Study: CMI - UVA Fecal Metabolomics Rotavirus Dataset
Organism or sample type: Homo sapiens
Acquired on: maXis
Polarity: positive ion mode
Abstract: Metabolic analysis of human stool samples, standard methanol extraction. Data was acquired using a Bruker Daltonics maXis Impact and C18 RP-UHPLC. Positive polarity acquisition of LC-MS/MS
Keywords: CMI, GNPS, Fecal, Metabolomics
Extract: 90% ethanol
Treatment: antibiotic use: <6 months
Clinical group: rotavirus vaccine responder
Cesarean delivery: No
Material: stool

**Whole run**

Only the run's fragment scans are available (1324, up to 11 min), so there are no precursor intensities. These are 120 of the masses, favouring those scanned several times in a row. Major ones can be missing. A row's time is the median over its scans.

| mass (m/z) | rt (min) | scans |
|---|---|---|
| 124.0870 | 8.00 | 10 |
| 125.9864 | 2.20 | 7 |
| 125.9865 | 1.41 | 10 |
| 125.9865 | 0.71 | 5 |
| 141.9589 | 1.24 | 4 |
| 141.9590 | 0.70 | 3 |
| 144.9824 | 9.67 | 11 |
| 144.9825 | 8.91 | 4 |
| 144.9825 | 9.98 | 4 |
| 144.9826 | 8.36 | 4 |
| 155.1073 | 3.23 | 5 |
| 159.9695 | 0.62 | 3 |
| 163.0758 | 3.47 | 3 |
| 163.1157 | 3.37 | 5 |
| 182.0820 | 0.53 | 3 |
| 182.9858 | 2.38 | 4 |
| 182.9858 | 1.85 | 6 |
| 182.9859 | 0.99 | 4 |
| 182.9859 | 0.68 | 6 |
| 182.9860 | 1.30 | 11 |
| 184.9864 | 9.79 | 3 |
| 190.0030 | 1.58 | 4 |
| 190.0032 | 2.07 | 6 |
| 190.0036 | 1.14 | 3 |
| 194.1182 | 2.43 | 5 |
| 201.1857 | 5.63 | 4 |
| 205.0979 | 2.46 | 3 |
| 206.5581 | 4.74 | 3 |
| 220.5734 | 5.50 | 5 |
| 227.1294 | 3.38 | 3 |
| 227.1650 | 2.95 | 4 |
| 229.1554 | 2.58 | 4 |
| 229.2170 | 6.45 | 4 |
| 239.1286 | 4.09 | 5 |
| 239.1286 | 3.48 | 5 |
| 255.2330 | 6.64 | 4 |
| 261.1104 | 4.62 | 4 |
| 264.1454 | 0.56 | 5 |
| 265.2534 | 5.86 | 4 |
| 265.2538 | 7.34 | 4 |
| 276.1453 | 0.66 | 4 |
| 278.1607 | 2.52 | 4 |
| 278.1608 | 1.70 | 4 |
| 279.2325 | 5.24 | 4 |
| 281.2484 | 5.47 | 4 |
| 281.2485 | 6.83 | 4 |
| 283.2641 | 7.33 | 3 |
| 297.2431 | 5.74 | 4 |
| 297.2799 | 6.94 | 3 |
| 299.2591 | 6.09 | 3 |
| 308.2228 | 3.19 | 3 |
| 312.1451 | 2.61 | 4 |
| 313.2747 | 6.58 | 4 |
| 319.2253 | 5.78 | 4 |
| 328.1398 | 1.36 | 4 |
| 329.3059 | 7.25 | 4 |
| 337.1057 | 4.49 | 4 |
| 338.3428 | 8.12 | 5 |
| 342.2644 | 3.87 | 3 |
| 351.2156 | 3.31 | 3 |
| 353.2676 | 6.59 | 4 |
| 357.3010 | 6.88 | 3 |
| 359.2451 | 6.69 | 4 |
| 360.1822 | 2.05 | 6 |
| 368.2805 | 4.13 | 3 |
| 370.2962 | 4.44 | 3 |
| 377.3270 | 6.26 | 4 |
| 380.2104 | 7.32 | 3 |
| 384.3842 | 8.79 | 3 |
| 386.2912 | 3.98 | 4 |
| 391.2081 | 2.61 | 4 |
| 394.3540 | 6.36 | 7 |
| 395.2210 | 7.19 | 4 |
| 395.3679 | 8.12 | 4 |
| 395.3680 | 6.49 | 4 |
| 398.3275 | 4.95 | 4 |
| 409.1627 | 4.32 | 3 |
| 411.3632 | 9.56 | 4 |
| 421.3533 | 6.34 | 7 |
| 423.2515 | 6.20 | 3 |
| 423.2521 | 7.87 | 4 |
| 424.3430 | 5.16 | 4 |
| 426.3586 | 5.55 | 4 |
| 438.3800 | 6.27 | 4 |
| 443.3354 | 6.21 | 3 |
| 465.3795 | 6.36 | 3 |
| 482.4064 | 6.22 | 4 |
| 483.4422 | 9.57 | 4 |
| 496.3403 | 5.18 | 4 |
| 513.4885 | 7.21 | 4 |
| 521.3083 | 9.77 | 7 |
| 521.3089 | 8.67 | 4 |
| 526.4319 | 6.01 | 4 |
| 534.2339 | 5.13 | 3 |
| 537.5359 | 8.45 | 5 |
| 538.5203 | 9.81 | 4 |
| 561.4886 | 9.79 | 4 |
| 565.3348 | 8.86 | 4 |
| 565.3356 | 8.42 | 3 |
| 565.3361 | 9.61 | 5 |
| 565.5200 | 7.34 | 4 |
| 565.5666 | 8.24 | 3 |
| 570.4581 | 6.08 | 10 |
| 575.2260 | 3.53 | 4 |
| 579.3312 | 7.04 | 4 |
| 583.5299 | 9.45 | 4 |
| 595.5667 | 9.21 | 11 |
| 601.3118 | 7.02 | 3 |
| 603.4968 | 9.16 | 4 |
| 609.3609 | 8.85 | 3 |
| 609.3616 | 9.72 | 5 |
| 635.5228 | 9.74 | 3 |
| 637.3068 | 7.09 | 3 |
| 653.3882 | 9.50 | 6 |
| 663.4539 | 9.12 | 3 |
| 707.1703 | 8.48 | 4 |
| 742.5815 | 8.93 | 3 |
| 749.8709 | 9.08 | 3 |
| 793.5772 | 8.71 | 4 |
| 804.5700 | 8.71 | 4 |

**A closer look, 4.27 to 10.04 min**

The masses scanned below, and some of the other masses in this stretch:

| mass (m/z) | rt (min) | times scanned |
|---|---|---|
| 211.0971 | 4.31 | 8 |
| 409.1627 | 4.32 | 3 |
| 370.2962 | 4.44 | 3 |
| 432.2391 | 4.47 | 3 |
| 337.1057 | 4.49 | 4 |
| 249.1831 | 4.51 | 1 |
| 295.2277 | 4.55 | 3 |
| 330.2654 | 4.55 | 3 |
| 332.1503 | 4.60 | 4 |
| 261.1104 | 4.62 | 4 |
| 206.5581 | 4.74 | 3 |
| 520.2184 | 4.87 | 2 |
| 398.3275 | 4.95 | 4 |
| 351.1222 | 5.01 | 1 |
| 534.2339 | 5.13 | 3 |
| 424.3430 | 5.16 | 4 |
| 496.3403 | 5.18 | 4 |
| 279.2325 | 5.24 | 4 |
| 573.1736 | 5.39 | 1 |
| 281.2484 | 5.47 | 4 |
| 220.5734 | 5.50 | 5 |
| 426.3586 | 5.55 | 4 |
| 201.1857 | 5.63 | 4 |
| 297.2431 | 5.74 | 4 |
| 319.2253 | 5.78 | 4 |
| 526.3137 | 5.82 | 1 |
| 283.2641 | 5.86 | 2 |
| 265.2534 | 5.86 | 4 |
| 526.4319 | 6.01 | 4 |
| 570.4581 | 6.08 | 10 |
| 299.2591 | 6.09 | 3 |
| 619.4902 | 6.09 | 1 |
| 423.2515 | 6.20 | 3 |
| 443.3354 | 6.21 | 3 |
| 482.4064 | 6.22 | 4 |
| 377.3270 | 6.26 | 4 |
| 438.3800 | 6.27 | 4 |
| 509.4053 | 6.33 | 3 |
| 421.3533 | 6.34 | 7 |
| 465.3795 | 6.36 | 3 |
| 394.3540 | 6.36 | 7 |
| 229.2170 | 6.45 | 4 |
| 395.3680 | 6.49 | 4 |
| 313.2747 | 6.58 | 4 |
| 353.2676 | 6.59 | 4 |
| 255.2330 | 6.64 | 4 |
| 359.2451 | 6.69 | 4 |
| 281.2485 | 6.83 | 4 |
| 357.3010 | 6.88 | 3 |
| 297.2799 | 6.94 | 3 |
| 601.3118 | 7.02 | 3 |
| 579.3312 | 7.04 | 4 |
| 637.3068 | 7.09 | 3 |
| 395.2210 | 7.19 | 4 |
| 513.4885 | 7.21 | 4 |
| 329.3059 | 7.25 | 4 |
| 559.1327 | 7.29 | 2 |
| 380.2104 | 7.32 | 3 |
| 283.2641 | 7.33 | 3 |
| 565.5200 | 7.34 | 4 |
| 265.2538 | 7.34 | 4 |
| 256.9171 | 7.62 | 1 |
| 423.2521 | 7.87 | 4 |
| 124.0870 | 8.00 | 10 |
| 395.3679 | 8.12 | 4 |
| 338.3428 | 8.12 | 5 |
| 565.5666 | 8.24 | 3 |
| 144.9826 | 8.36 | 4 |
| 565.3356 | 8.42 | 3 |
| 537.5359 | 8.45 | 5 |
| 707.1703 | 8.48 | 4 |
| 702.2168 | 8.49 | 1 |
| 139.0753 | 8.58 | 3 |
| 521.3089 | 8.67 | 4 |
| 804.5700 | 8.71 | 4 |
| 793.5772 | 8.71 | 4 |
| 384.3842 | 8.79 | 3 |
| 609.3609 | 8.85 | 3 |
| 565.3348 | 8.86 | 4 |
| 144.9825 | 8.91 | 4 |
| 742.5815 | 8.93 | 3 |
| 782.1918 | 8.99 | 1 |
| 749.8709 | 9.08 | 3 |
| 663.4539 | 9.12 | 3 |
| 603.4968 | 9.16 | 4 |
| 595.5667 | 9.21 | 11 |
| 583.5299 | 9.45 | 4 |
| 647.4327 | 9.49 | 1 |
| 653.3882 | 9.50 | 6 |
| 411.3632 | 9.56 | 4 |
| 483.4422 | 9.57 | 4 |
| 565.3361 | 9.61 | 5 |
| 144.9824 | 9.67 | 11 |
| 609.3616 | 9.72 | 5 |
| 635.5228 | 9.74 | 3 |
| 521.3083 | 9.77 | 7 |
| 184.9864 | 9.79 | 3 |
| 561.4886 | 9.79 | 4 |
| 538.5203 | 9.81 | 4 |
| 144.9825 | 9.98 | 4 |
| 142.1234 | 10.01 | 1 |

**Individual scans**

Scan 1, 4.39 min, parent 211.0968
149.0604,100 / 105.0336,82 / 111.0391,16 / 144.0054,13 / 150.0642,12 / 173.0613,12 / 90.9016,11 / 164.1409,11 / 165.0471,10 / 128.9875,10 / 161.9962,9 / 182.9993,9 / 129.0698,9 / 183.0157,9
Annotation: Ion C11H15O4+, likely [M+H]+ of C11H14O4; structure open.
Candidates for C11H14O4 [M+H]+, with the chance of each: 0.43 2-(2-Hydroxyethoxy)ethyl benzoate, O=C(OCCOCCO)c1ccccc1; 0.32 2-(methoxymethoxy)ethyl benzoate, COCOCCOC(=O)c1ccccc1; 0.25 other
Annotated peaks: 105.0336 C7H5O+; 129.0698 C10H9+; 149.0604 C9H9O2+ (loss of C2H6O2)

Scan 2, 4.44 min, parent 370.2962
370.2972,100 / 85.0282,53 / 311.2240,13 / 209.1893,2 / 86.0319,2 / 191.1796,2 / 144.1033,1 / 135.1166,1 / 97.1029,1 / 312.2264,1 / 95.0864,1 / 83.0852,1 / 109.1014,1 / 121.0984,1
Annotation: CAR 14:1, C21H39NO4, [M+H]+; acylcarnitine by its class-specific fragments.
Annotated peaks: 85.0282 C4H5O2+; 209.1893 C14H25O+; 370.2972 C21H40NO4+ precursor

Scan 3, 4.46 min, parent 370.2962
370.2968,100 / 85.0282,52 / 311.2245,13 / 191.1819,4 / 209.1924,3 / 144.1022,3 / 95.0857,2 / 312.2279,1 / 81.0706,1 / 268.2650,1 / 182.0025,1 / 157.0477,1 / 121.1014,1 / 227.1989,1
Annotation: Fragments are those of a acylcarnitine. Mass fits CAR 14:1, C21H39NO4, as [M+H]+.
Annotated peaks: 85.0282 C4H5O2+; 144.1022 C7H14NO2+; 370.2968 C21H40NO4+ precursor

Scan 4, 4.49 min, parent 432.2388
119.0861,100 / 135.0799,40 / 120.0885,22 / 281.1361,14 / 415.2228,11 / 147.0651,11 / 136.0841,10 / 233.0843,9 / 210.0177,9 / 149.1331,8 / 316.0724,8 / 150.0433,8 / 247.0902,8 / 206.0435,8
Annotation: The ion is C24H34NO6+. This scan alone may not settle the call.
Annotated peaks: 119.0861 C9H11+; 135.0799 C9H11O+; 147.0651 C6H11O4+; 149.1331 C11H17+

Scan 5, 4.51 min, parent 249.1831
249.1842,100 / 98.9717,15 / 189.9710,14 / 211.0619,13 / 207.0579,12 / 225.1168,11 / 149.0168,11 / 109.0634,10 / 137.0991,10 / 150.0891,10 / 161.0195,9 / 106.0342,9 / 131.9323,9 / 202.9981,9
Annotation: Best ion formula, uncertain: C14H26NaO2+. Another ion of the same compound would help confirm this.

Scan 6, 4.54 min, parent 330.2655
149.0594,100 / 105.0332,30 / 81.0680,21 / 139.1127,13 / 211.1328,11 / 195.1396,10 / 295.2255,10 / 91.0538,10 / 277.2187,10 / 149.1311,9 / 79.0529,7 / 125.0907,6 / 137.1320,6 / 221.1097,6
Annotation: The ion is C18H36NO4+.
Annotated peaks: 91.0538 C7H7+; 105.0332 C7H5O+; 137.1320 C10H17+; 139.1127 C9H15O+; 149.0594 C9H9O2+

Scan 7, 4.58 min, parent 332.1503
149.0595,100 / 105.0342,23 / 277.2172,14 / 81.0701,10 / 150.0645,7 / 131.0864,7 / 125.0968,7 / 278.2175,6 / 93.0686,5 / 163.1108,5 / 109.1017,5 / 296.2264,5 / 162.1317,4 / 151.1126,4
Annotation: The ion is C18H22NO5+.
Annotated peaks: 81.0701 C6H9+; 105.0342 C7H5O+; 109.1017 C8H13+; 125.0968 C8H13O+; 131.0864 C10H11+; 149.0595 C9H9O2+; 151.1126 C10H15O+

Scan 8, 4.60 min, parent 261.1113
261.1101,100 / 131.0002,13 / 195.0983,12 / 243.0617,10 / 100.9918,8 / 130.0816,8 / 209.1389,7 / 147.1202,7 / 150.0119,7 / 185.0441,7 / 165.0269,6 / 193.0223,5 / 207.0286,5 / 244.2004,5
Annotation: Best ion formula, uncertain: C13H18NaO4+. This scan alone may not settle the call.

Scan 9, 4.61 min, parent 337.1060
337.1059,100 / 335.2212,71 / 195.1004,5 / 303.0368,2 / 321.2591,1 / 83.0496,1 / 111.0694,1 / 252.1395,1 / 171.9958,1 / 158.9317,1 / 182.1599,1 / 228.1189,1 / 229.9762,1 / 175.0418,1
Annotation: The ion is C18H18NaO5+. Another ion of the same compound would help confirm this.

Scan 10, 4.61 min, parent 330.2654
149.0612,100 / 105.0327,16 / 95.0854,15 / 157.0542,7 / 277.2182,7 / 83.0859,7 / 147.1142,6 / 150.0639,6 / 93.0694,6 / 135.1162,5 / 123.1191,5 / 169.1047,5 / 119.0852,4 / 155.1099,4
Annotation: The ion is C18H36NO4+. This scan alone may not settle the call.

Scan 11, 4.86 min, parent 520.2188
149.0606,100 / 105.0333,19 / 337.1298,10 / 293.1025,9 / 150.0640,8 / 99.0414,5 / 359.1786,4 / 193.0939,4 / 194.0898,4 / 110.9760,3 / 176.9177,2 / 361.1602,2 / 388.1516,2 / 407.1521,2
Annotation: Ion C26H34NO10+, likely [M+NH4]+ of C26H30O10; structure open.
Candidates for C26H30O10 [M+NH4]+, with the chance of each: 0.23 O=C(CCC(=O)OCCOCCOC(=O)c1ccccc1)OCCOCCOC(=O)c1ccccc1 (in silico); 0.77 other
Annotated peaks: 105.0333 C7H5O+; 149.0606 C9H9O2+; 293.1025 C15H17O6+; 337.1298 C17H21O7+

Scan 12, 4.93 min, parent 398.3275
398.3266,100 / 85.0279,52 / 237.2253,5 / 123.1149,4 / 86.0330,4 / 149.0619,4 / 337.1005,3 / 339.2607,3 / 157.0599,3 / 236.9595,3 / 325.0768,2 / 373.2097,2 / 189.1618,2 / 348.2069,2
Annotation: The ion is C23H44NO4+.
Annotated peaks: 85.0279 C4H5O2+; 398.3266 C23H44NO4+ precursor

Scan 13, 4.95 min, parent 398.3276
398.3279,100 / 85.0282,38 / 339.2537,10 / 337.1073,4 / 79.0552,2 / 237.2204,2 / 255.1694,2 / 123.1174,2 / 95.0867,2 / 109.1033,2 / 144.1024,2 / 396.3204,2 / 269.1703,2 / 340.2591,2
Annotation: Lipid: CAR 16:1 (C23H43NO4, [M+H]+).
Annotated peaks: 79.0552 C6H7+; 85.0282 C4H5O2+; 123.1174 C9H15+; 144.1024 C7H14NO2+; 237.2204 C16H29O+; 339.2537 C20H35O4+ (loss of C3H9N)

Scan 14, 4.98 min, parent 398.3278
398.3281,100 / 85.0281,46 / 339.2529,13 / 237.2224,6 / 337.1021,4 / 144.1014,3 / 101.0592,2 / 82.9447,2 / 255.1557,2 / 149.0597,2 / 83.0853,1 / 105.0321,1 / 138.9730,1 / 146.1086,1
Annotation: acylcarnitine; CAR 16:1; C23H43NO4; [M+H]+. Double-bond position and branching are not determined.
Annotated peaks: 85.0281 C4H5O2+; 101.0592 C5H9O2+; 144.1014 C7H14NO2+; 237.2224 C16H29O+; 339.2529 C20H35O4+ (loss of C3H9N); 398.3281 C23H44NO4+ precursor

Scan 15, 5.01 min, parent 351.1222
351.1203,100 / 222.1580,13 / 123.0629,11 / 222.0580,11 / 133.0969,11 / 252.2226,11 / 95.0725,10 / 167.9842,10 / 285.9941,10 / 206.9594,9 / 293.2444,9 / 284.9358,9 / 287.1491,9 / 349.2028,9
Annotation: The ion is C19H20NaO5+. Another ion of the same compound would help confirm this.

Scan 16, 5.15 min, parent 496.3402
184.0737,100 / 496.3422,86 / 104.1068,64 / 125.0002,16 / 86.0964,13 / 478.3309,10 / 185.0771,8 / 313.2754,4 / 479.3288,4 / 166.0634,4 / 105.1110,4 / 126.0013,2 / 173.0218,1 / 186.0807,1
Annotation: LPC 16:0, C24H50NO7P, [M+H]+; lysophosphatidylcholine by its class-specific fragments. Branching and the place of the chain on the backbone are not determined.
Annotated peaks: 86.0964 C5H12N+; 104.1068 C5H14NO+; 125.0002 C2H6O4P+; 184.0737 C5H15NO4P+; 478.3309 C24H49NO6P+ (loss of H2O); 496.3422 C24H51NO7P+ precursor

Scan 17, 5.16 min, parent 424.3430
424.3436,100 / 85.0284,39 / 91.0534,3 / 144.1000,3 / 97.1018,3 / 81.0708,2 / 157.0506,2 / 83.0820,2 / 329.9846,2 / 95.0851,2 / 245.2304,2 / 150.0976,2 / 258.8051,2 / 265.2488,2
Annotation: The ion is C25H46NO4+.
Annotated peaks: 81.0708 C6H9+; 85.0284 C4H5O2+; 91.0534 C7H7+; 95.0851 C7H11+; 97.1018 C7H13+; 157.0506 C7H9O4+; 424.3436 C25H46NO4+ precursor

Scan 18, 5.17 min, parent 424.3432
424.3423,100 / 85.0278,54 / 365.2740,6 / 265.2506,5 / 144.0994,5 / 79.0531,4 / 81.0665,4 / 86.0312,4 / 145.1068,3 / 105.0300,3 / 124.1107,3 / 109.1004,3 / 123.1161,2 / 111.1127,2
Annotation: The ion is C25H46NO4+.
Annotated peaks: 85.0278 C4H5O2+; 109.1004 C8H13+; 123.1161 C9H15+; 424.3423 C25H46NO4+ precursor

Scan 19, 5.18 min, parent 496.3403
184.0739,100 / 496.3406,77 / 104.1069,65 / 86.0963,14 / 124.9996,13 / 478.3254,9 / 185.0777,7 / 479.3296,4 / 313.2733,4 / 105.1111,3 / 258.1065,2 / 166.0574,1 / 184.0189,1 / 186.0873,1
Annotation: Fragments are those of a lysophosphatidylcholine. Mass fits LPC 16:0, C24H50NO7P, as [M+H]+.
Annotated peaks: 86.0963 C5H12N+; 104.1069 C5H14NO+; 124.9996 C2H6O4P+; 184.0739 C5H15NO4P+; 496.3406 C24H51NO7P+ precursor

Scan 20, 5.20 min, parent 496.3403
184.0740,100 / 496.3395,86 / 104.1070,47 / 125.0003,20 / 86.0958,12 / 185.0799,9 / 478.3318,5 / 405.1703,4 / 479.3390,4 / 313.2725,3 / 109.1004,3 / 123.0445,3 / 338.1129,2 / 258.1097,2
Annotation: Fragments are those of a lysophosphatidylcholine. Mass fits LPC 16:0, C24H50NO7P, as [M+H]+. Branching and the place of the chain on the backbone are not determined.
Annotated peaks: 86.0958 C5H12N+; 104.1070 C5H14NO+; 125.0003 C2H6O4P+; 184.0740 C5H15NO4P+; 478.3318 C24H49NO6P+ (loss of H2O); 496.3395 C24H51NO7P+ precursor

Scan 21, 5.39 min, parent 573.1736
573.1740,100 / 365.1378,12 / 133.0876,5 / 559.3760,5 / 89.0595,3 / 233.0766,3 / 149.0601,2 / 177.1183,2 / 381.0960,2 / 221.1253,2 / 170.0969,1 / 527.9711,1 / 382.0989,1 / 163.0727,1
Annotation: The ion is C30H30NaO10+. Another ion of the same compound would help confirm this.

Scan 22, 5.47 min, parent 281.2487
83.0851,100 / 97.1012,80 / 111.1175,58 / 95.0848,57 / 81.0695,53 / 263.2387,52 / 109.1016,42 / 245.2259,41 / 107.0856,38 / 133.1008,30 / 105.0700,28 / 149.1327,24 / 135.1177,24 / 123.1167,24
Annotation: Ion C18H33O2+, likely [M+H]+ of C18H32O2; structure open.
Annotated peaks: 81.0695 C6H9+; 83.0851 C6H11+; 95.0848 C7H11+; 97.1012 C7H13+; 105.0700 C8H9+; 107.0856 C8H11+; 109.1016 C8H13+; 111.1175 C8H15+; 123.1167 C9H15+; 133.1008 C10H13+; 135.1177 C10H15+; 149.1327 C11H17+; 245.2259 C18H29+ (loss of 2 H2O); 263.2387 C18H31O+ (loss of H2O)

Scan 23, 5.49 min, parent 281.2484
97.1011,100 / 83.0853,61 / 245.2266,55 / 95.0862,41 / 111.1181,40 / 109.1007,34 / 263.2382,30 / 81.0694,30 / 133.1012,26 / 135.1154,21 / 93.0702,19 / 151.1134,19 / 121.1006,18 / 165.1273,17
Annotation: The ion is C18H33O2+.
Annotated peaks: 81.0694 C6H9+; 83.0853 C6H11+; 93.0702 C7H9+; 95.0862 C7H11+; 97.1011 C7H13+; 109.1007 C8H13+; 121.1006 C9H13+; 133.1012 C10H13+; 165.1273 C11H17O+; 245.2266 C18H29+ (loss of 2 H2O); 263.2382 C18H31O+ (loss of H2O)

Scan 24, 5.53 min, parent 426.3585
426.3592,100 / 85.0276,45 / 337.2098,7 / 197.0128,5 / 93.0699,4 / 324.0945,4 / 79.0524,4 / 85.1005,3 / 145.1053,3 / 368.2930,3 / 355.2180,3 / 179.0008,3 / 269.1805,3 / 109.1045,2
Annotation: The ion is C25H48NO4+.
Annotated peaks: 85.0276 C4H5O2+; 85.1005 C6H13+; 93.0699 C7H9+; 426.3592 C25H48NO4+ precursor

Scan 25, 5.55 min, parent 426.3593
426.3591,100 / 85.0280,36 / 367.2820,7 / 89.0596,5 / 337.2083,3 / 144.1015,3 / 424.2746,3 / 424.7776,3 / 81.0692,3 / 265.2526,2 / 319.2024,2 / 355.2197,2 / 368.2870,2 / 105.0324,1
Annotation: CAR 18:1, C25H47NO4, [M+H]+; acylcarnitine by its class-specific fragments.
Annotated peaks: 81.0692 C6H9+; 85.0280 C4H5O2+; 144.1015 C7H14NO2+; 265.2526 C18H33O+; 426.3591 C25H48NO4+ precursor

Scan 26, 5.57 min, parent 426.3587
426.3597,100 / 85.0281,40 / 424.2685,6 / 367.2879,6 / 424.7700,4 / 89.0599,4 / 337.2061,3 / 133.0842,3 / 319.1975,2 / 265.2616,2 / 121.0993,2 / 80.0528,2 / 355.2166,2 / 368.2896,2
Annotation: [M+H]+ of CAR 18:1, C25H47NO4 (rule-based lipid annotation).
Annotated peaks: 85.0281 C4H5O2+; 426.3597 C25H48NO4+ precursor

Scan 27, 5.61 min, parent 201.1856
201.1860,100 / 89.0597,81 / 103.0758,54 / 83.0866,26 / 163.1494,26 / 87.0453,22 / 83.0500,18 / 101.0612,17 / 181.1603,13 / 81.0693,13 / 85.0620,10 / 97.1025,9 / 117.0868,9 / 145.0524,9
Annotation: The ion is C12H25O2+.
Annotated peaks: 81.0693 C6H9+; 83.0500 C5H7O+; 83.0866 C6H11+; 103.0758 C5H11O2+ (loss of C7H14); 201.1860 C12H25O2+ precursor

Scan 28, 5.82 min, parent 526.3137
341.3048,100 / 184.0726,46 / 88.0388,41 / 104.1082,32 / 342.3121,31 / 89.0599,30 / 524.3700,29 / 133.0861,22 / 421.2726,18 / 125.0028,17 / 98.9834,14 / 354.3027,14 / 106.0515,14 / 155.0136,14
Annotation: A weak lead: LPS 18:0, C24H48NO9P, [M+H]+.
Annotated peaks: 88.0388 C3H6NO2+; 89.0599 C4H9O2+; 98.9834 H4O4P+; 133.0861 C6H13O3+; 184.0726 C5H15NO4P+; 341.3048 C21H41O3+; 354.3027 C21H40NO3+; 421.2726 C21H42O6P+

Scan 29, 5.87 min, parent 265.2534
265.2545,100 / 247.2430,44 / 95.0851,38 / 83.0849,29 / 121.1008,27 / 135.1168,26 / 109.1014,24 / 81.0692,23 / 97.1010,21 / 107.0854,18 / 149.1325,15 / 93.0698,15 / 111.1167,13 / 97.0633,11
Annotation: The ion is C18H33O+.
Annotated peaks: 81.0692 C6H9+; 83.0849 C6H11+; 93.0698 C7H9+; 95.0851 C7H11+; 97.1010 C7H13+; 107.0854 C8H11+; 109.1014 C8H13+; 111.1167 C8H15+; 121.1008 C9H13+; 135.1168 C10H15+; 149.1325 C11H17+; 247.2430 C18H31+ (loss of H2O); 265.2545 C18H33O+ precursor

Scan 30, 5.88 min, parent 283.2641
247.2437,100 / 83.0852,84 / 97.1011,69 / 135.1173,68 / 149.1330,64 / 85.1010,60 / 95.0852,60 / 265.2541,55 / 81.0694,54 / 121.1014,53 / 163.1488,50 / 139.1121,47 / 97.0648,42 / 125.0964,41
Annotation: The ion is C18H35O2+.
Annotated peaks: 81.0694 C6H9+; 83.0852 C6H11+; 85.1010 C6H13+; 95.0852 C7H11+; 97.0648 C6H9O+; 97.1011 C7H13+; 121.1014 C9H13+; 125.0964 C8H13O+; 135.1173 C10H15+; 139.1121 C9H15O+; 149.1330 C11H17+; 247.2437 C18H31+ (loss of 2 H2O); 265.2541 C18H33O+ (loss of H2O)

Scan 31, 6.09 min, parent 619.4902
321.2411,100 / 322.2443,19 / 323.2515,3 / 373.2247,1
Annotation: Best ion formula, uncertain: C36H68NaO6+.

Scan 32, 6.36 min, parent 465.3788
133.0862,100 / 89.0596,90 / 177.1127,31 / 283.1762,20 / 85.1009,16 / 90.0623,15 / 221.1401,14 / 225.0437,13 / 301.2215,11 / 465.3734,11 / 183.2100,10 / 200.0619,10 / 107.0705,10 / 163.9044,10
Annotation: Best ion formula, uncertain: C25H53O7+.
Candidates for C25H52O7 [M+H]+, with the chance of each: 0.34 CCCCCCCCCCCCCOCCOCCOCCOCCOCCOCCO; 0.66 other
Annotated peaks: 85.1009 C6H13+; 107.0705 C4H11O3+; 183.2100 C13H27+; 283.1762 C12H27O7+

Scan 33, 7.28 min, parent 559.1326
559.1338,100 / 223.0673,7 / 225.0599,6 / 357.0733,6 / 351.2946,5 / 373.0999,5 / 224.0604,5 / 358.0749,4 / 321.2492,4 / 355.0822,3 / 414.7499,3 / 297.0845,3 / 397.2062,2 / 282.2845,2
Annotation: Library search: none. No confident formula.

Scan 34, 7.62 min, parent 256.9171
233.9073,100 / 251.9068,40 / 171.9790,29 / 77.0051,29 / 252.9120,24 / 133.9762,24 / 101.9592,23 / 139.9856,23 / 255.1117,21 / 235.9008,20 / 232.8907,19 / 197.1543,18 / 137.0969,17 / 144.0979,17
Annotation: Likely inorganic or metal-containing ion.

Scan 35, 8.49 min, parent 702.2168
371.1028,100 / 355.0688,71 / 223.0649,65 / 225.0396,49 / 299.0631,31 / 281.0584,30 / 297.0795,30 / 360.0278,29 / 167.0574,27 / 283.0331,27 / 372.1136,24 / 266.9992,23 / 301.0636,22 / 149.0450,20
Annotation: Likely siloxane background ion. This scan alone may not settle the call.

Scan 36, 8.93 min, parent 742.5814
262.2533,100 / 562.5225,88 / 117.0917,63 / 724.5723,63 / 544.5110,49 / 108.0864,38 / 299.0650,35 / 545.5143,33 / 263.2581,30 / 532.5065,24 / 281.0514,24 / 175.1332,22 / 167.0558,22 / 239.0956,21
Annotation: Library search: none. No confident formula. Precursor loses H2O to 724.5723. Fragments with one fitting formula: 117.0917 C6H13O2+.

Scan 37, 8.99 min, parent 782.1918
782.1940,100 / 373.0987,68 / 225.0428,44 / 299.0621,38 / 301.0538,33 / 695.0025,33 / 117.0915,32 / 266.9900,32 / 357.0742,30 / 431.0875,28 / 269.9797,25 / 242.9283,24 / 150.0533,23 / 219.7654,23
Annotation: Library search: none. No confident formula. Fragments with one fitting formula: 117.0915 C6H13O2+.

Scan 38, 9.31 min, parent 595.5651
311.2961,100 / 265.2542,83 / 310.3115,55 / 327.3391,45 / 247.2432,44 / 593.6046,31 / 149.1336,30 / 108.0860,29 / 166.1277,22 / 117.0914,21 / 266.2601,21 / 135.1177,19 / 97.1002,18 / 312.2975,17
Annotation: Best ion formula, uncertain: C38H75O4+.
Annotated peaks: 117.0914 C6H13O2+; 135.1177 C10H15+; 149.1336 C11H17+; 247.2432 C18H31+; 265.2542 C18H33O+; 311.2961 C20H39O2+

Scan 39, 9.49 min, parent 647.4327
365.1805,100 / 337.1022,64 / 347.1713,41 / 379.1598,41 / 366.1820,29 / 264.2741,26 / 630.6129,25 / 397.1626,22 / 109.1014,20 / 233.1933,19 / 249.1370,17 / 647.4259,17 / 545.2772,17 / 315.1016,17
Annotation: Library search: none. No confident formula. Fragments with one fitting formula: 109.1014 C8H13+.

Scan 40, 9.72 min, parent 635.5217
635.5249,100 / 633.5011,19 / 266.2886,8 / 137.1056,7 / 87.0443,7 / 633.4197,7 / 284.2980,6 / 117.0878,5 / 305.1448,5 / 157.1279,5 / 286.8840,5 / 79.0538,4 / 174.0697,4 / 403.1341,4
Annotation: The ion is C37H72NaO6+. Another ion of the same compound would help confirm this.

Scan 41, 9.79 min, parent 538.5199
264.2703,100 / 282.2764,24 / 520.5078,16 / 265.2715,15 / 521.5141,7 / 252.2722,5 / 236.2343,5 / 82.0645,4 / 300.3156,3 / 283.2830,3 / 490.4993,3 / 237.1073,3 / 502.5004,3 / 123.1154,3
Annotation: Ion C34H68NO3+, likely [M+H]+ of C34H67NO3; structure open. This scan alone may not settle the call.
Annotated peaks: 264.2703 C18H34N+; 520.5078 C34H66NO2+ (loss of H2O)

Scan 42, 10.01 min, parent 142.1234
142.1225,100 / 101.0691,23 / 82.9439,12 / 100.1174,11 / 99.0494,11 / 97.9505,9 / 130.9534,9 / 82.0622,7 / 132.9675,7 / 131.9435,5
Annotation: Best ion formula, uncertain: C8H16NO+.

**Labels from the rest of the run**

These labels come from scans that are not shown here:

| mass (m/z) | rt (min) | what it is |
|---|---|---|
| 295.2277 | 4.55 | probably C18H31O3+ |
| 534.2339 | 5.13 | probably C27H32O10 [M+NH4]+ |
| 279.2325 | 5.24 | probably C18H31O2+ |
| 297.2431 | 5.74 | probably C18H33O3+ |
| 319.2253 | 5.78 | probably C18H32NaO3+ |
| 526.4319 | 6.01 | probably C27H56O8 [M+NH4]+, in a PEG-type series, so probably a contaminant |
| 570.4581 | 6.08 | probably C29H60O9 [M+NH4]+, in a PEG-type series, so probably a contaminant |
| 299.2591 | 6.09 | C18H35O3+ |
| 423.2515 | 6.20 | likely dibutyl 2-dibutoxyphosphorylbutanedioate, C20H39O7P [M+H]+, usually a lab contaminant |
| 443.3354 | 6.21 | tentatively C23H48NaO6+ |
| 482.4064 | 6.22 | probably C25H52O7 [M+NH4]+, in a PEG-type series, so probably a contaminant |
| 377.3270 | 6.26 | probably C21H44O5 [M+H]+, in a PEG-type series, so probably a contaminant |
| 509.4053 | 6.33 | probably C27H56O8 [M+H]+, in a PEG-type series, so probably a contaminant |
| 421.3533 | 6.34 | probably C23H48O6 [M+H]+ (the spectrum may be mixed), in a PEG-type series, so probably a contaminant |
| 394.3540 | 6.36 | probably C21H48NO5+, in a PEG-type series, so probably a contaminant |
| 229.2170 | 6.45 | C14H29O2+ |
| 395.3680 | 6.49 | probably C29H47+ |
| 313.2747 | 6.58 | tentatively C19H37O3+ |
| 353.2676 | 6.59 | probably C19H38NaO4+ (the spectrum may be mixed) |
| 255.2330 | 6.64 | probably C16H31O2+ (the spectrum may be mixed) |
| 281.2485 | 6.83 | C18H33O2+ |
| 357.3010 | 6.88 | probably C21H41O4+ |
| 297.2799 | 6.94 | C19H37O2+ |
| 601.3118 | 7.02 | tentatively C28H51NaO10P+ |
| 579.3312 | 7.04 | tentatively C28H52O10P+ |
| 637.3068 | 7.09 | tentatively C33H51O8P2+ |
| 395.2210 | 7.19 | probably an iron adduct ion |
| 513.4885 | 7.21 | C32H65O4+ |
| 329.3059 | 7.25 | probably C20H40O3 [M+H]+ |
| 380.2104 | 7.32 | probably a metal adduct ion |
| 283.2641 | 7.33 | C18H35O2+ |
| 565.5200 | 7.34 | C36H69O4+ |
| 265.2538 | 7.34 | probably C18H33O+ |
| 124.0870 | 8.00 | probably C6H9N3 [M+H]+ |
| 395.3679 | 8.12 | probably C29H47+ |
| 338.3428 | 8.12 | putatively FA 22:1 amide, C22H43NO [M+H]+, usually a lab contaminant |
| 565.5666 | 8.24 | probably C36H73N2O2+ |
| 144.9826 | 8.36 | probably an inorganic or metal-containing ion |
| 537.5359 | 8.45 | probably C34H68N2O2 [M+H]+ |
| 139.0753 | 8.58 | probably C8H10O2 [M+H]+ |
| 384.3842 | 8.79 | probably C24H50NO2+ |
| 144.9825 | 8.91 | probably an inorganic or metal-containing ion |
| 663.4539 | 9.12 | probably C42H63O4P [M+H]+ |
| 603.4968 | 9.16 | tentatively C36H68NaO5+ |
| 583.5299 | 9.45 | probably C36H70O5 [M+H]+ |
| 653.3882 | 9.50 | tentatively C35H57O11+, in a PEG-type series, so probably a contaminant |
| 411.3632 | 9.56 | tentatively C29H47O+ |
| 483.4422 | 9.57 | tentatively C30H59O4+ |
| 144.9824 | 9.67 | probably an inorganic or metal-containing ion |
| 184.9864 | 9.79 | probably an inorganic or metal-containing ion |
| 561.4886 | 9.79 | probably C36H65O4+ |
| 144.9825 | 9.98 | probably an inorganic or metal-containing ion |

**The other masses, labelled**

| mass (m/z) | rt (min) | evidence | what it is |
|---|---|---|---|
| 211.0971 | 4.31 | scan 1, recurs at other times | probably C11H14O4 [M+H]+ (perhaps background, or a peak's tail) |
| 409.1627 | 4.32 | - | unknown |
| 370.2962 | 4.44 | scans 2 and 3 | CAR 14:1, C21H39NO4 [M+H]+ |
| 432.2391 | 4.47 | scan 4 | probably C24H34NO6+ |
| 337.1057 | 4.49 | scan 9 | probably C18H18NaO5+ |
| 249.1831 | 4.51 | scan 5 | tentatively C14H26NaO2+ |
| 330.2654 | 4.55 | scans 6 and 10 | C18H36NO4+ |
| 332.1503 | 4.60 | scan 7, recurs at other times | C18H22NO5+ (perhaps background, or a peak's tail) |
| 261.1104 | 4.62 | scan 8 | tentatively C13H18NaO4+ |
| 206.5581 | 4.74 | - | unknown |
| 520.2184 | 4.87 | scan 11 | probably C26H30O10 [M+NH4]+ |
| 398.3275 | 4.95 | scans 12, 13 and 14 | CAR 16:1, C23H43NO4 [M+H]+ |
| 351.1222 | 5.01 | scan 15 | probably C19H20NaO5+ |
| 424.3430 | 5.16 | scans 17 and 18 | C25H46NO4+ |
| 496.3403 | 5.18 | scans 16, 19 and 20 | LPC 16:0, C24H50NO7P [M+H]+ |
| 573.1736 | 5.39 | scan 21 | probably C30H30NaO10+ |
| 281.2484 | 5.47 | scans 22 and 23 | probably C18H32O2 [M+H]+ |
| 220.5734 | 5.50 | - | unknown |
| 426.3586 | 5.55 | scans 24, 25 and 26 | CAR 18:1, C25H47NO4 [M+H]+ |
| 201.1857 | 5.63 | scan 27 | C12H25O2+ |
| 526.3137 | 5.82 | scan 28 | tentatively LPS 18:0, C24H48NO9P [M+H]+ |
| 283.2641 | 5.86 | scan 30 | C18H35O2+ |
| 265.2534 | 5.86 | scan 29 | C18H33O+ |
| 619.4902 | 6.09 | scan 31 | tentatively C36H68NaO6+ |
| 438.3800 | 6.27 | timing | probably [M+NH4]+ of the molecule that gives 421.3533 (C23H48O6), in a PEG-type series, so probably a contaminant |
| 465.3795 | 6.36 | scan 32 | tentatively C25H53O7+, in a PEG-type series, so probably a contaminant |
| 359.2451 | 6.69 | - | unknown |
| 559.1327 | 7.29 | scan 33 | unknown |
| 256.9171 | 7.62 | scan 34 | probably an inorganic or metal-containing ion |
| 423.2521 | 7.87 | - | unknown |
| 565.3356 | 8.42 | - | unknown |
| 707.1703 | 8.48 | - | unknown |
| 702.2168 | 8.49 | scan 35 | probably a siloxane background ion |
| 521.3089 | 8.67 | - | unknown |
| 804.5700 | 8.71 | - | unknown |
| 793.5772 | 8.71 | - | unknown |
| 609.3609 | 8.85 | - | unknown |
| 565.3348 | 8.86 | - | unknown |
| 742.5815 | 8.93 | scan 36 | unknown |
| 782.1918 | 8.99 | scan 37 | unknown |
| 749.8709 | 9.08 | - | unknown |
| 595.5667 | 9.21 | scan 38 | tentatively C38H75O4+ |
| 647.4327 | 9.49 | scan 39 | unknown |
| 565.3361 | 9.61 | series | likely a PEG-type polymer or detergent, in a series 44.026 Da apart in neutral mass |
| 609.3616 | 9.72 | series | likely a PEG-type polymer or detergent, in a series 44.026 Da apart in neutral mass |
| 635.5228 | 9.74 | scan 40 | probably C37H72NaO6+ |
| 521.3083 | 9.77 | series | likely a PEG-type polymer or detergent, in a series 44.026 Da apart in neutral mass |
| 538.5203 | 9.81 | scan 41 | probably C34H67NO3 [M+H]+ |
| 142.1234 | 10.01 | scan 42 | tentatively C8H16NO+ |

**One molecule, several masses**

- At 6.34 min, 2 masses probably come from one molecule, C23H48O6, in a PEG-type series, so probably a contaminant: 421.3533 [M+H]+ and 438.3800 [M+NH4]+.